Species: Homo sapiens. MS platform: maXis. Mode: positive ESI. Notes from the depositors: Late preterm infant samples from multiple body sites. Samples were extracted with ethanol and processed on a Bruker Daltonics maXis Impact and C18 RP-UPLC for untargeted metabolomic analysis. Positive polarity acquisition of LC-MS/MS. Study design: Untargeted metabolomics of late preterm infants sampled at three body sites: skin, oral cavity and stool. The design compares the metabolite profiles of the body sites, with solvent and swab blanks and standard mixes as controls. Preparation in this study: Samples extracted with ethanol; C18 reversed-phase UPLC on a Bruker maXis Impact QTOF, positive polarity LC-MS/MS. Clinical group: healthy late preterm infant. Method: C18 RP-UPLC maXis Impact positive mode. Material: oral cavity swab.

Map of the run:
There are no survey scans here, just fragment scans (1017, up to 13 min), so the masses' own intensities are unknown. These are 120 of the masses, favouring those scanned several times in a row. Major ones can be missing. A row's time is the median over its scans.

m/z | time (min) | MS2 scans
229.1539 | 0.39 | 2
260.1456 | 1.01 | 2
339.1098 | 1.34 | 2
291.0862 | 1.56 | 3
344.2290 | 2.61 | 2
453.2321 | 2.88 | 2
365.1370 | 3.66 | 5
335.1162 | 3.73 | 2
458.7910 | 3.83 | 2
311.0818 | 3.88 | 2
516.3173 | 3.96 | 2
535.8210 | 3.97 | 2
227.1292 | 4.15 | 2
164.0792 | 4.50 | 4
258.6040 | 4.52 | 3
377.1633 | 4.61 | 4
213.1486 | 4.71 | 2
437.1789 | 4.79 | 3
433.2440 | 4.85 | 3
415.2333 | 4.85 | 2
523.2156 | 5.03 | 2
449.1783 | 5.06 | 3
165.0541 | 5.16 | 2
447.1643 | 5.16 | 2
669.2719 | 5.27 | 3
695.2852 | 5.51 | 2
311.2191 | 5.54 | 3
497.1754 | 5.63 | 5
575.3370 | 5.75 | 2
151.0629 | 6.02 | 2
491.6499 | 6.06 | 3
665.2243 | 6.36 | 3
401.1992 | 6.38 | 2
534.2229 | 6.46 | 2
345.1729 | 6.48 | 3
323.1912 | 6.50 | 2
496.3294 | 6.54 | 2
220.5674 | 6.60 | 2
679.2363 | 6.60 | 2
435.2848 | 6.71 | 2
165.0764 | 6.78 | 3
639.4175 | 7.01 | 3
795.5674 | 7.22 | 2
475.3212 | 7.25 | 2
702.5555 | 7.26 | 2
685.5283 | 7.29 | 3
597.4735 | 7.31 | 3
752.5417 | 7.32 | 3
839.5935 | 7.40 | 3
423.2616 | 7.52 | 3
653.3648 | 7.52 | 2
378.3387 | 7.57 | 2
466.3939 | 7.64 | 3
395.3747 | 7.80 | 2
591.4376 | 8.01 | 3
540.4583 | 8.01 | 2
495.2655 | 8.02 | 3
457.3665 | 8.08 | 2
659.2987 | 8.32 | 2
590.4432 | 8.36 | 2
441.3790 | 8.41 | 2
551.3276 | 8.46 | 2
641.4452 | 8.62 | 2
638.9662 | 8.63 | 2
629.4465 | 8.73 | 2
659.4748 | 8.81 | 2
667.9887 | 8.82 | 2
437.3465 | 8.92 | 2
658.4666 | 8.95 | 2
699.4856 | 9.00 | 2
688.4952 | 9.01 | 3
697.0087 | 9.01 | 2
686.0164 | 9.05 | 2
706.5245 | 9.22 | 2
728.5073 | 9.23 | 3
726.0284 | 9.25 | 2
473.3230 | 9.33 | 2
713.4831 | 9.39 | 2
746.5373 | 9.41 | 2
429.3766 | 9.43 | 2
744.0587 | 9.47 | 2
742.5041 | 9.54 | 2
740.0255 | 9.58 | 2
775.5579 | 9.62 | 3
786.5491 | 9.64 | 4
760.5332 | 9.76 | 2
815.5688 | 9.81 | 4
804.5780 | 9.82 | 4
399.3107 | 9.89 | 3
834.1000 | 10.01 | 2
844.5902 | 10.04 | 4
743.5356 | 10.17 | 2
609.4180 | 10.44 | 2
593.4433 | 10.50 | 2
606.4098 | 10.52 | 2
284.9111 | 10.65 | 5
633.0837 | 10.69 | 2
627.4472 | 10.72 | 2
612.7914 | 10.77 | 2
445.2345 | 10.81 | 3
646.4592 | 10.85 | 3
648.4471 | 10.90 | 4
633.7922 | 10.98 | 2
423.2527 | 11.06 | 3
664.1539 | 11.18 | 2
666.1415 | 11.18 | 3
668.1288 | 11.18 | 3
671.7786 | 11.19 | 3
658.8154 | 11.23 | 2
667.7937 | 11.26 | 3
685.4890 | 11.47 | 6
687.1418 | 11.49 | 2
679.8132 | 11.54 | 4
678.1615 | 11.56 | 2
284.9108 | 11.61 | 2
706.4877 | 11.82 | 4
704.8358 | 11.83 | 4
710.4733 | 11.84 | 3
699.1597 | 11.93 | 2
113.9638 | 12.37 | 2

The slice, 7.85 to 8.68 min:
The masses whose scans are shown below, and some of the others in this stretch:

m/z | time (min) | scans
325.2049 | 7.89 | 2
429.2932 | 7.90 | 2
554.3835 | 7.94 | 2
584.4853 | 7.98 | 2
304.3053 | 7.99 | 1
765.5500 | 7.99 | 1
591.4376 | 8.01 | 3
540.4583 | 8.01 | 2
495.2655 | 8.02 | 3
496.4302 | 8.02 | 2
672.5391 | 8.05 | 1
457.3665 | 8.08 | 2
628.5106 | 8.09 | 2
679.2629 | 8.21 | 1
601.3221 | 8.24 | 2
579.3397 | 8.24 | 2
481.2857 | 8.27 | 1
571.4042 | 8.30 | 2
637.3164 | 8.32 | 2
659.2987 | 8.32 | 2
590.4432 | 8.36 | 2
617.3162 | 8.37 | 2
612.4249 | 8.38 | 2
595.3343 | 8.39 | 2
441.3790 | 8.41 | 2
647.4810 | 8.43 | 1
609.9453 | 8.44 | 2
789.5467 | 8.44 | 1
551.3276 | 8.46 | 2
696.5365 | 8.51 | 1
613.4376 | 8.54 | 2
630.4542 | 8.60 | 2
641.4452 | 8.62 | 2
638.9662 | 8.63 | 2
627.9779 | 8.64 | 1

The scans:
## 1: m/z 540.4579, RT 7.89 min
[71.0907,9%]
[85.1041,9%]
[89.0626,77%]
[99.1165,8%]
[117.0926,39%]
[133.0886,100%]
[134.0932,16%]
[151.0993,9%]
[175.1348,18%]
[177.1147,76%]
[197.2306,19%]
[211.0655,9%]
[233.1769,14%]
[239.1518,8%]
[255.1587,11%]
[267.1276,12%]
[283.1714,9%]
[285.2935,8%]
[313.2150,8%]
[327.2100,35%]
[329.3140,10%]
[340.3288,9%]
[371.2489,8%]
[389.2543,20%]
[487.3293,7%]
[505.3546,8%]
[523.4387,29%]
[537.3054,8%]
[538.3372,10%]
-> Best ion formula, uncertain: C32H62NO5+. A better scan would help confirm this.
Annotated peaks: 523.4387 C32H59O5+; 255.1587 C14H23O4+; 233.1769 C12H25O4+; 175.1348 C9H19O3+; 117.0926 C6H13O2+; 99.1165 C7H15+

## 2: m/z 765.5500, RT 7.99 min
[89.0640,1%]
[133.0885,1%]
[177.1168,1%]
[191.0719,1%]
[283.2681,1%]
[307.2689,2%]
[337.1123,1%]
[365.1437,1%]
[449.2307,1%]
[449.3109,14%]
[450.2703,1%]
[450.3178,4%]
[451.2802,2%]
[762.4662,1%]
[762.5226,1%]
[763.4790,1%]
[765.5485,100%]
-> Best ion formula, uncertain: C42H79NaO8P+. Another ion of the same compound would help confirm this.

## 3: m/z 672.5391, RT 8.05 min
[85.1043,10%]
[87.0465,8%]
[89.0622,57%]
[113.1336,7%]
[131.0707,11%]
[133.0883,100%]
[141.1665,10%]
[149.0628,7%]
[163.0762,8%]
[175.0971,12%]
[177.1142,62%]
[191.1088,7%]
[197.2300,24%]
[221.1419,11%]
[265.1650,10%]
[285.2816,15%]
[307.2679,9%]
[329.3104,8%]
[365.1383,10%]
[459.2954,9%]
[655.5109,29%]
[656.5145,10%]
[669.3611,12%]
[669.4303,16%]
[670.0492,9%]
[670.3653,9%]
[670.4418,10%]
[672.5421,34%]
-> Best ion formula, uncertain: C38H74NO8+. A better scan would help confirm this.
Annotated peaks: 672.5421 C38H74NO8+ precursor; 655.5109 C38H71O8+; 459.2954 C24H43O8+; 285.2816 C18H37O2+; 265.1650 C12H25O6+; 191.1088 C12H15O2+; 175.0971 C8H15O4+; 163.0762 C10H11O2+; 131.0707 C6H11O3+; 113.1336 C8H17+

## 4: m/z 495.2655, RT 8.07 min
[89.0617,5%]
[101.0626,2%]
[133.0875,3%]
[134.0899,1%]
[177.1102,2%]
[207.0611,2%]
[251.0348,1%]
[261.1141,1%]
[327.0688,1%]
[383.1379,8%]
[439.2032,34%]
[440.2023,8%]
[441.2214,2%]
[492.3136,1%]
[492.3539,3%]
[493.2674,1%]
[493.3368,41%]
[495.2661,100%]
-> The ion is C30H40O4P+. A better scan would help confirm this.

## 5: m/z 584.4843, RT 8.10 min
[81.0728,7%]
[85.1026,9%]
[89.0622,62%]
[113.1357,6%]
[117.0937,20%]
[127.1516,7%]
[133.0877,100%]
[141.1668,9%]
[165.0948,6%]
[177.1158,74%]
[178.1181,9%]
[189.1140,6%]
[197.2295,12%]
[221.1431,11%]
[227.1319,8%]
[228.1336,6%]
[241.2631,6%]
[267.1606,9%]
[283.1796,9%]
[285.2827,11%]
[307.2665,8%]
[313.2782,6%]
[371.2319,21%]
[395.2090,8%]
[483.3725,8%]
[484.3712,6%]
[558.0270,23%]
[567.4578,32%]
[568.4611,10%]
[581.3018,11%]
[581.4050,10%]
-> Mass differences fit NH3 to 567.4578. Low-mass fragments fit 85.1026 C6H13+. No confident formula. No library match.

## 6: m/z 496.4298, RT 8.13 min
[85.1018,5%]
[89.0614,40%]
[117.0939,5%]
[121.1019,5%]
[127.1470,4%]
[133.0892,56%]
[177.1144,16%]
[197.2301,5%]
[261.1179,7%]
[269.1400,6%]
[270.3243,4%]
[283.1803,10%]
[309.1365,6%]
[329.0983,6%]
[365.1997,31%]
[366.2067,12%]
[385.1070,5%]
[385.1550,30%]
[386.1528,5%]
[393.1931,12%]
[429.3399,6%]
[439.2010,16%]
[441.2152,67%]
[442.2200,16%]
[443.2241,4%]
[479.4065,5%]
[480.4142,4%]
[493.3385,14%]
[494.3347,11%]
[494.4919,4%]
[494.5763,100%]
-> Low-mass fragments fit 89.0614 C4H9O2+, 85.1018 C6H13+. No confident formula. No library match.

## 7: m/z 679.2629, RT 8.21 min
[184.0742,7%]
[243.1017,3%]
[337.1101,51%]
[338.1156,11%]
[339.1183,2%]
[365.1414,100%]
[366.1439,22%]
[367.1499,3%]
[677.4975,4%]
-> Candidate ion formulas, none certain: C33H43O15+, score 0.31. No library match.

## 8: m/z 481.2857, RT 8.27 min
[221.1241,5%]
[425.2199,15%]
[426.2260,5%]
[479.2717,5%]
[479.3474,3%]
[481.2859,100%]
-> Best ion formula, uncertain: C32H37N2O2+. A better scan would help confirm this.

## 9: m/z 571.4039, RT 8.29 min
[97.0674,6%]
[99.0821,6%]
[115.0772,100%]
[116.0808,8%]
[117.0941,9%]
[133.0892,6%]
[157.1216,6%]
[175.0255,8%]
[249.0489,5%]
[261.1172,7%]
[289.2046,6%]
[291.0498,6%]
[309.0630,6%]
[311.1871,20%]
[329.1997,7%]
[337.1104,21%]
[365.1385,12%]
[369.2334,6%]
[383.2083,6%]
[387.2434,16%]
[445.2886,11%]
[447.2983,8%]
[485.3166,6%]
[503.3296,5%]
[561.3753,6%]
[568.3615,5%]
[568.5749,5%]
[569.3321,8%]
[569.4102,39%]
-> Low-mass fragments fit 115.0772 C6H11O2+, 99.0821 C6H11O+. No confident formula. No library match.

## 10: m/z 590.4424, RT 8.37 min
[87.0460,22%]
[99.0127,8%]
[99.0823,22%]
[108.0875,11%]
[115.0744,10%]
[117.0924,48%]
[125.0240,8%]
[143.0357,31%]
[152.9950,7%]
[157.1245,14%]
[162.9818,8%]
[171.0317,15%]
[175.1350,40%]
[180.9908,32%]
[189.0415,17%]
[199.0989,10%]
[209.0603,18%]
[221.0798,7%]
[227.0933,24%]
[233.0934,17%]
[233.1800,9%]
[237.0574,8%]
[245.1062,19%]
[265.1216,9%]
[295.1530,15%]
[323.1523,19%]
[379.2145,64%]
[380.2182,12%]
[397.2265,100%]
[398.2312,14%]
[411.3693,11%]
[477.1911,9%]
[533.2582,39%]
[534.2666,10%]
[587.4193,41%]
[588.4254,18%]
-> Low-mass fragments fit 99.0823 C6H11O+, 87.0460 C4H7O2+. No confident formula. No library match.

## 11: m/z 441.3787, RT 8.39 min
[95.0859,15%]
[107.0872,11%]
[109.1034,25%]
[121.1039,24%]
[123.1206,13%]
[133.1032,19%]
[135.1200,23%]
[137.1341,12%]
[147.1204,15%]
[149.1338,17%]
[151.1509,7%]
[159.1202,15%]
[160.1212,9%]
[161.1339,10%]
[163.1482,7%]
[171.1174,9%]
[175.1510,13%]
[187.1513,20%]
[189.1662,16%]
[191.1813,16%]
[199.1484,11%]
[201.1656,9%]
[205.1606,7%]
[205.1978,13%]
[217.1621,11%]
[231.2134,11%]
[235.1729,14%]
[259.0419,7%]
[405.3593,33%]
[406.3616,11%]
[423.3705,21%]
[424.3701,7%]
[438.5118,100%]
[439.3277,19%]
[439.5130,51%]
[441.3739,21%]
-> Best ion formula, uncertain: C30H49O2+. A better scan would help confirm this. Much of the strong signal is not assigned to this ion.

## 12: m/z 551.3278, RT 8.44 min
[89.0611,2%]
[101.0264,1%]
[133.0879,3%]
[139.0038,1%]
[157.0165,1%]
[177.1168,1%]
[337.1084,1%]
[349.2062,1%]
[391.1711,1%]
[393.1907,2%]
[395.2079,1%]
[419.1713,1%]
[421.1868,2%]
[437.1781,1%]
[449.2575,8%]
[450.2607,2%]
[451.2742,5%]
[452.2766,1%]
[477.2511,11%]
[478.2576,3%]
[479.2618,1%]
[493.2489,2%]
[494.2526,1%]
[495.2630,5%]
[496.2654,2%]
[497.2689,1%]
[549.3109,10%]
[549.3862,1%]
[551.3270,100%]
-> C33H44FN2O4+; most likely C33H43FN2O4 as [M+H]+. No structure assigned. A better scan would help confirm this.
Structure candidates for C33H43FN2O4 [M+H]+, most likely first: Cc1nc2c(cc(C3CCC(C)(C)CC3)n2C)c(-c2cc(F)c3c(c2C)CCCO3)c1C(OC(C)(C)C)C(=O)O (0.27); other (0.73)
Annotated peaks: 551.3270 C33H44FN2O4+ precursor; 495.2630 C29H36FN2O4+; 493.2489 C29H34FN2O4+; 477.2511 C29H34FN2O3+; 393.1907 C25H26FO3+; 391.1711 C25H24FO3+; 349.2062 C23H26FN2+

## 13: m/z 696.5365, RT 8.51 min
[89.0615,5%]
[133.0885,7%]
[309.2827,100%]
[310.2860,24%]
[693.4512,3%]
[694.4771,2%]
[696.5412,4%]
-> [M+NH4]+ of C36H70O11; a weak lead is CCCCCCCCC=CCCCCCCCC(=O)OCCOCCOCCOCCOCCOCCOCCOCCOCCO or something close to it.
Annotated peaks: 309.2827 C20H37O2+; 89.0615 C4H9O2+

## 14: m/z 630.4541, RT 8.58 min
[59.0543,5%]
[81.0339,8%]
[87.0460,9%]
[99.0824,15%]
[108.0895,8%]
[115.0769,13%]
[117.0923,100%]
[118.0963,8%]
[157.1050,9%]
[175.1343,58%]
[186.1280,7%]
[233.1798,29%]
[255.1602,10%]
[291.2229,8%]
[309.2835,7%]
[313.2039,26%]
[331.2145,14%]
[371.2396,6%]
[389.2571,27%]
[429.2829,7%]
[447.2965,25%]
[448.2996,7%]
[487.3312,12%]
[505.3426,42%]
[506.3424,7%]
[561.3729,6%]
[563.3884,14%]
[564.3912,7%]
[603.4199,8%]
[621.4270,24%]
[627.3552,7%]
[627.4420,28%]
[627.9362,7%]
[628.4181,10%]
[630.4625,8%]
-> Best ion formula, uncertain: C32H65NNaO9+. Another ion of the same compound would help confirm this.
Annotated peaks: 630.4625 C32H65NNaO9+ precursor; 505.3426 C26H49O9+; 429.2829 C21H42NaO7+; 389.2571 C20H37O7+; 371.2396 C18H36NaO6+; 255.1602 C14H23O4+; 186.1280 C13H16N+; 175.1343 C9H19O3+; 117.0923 C6H13O2+; 115.0769 C6H11O2+; 99.0824 C6H11O+; 87.0460 C4H7O2+; 81.0339 C5H5O+

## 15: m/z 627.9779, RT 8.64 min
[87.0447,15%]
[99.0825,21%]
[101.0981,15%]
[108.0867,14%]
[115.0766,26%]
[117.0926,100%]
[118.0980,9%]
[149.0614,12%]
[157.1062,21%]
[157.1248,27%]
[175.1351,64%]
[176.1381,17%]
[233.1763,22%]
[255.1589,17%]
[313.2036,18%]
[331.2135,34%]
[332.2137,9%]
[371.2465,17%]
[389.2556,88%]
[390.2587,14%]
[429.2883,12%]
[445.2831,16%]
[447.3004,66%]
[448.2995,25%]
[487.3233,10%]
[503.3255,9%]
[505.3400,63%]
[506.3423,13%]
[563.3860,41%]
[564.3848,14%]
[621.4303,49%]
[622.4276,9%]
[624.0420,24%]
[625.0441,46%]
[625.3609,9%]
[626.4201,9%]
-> Low-mass fragments fit 117.0926 C6H13O2+, 87.0447 C4H7O2+. No confident formula. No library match.

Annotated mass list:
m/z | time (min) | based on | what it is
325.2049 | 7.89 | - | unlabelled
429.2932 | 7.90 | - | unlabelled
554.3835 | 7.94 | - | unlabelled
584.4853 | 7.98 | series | probably an ethoxylated polymer, in a series 44.026 Da apart in neutral mass
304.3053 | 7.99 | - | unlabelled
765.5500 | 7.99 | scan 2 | tentatively C42H79NaO8P+
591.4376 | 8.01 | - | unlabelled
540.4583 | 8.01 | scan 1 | tentatively C32H62NO5+, in a PEG-type series, so probably a contaminant
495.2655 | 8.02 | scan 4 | probably C30H40O4P+
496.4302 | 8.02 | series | probably an ethoxylated polymer, in a series 44.026 Da apart in neutral mass
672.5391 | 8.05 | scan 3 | tentatively C38H74NO8+, in a PEG-type series, so probably a contaminant
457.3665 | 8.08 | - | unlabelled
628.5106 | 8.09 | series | probably an ethoxylated polymer, in a series 44.026 Da apart in neutral mass
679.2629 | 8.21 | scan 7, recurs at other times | unlabelled (perhaps background, or a peak's tail)
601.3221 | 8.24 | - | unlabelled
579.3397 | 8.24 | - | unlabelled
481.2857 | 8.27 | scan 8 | tentatively C32H37N2O2+
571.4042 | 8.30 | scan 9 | unlabelled
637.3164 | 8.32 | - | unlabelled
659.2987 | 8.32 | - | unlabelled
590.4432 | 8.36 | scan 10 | unlabelled
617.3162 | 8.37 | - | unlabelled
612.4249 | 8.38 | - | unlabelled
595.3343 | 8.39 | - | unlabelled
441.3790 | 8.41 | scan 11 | tentatively C30H49O2+ (the spectrum may be mixed)
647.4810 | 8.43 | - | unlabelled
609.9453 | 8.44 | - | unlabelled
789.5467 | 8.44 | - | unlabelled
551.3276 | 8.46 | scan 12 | probably C33H43FN2O4 [M+H]+
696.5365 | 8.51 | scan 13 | tentatively CCCCCCCCC=CCCCCCCCC(=O)OCCOCCOCCOCCOCCOCCOCCOCCOCCO or an isomer, C36H70O11 [M+NH4]+, usually a lab contaminant
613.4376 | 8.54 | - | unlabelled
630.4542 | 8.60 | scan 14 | tentatively C32H65NNaO9+
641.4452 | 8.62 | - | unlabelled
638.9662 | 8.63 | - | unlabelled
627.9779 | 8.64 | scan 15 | unlabelled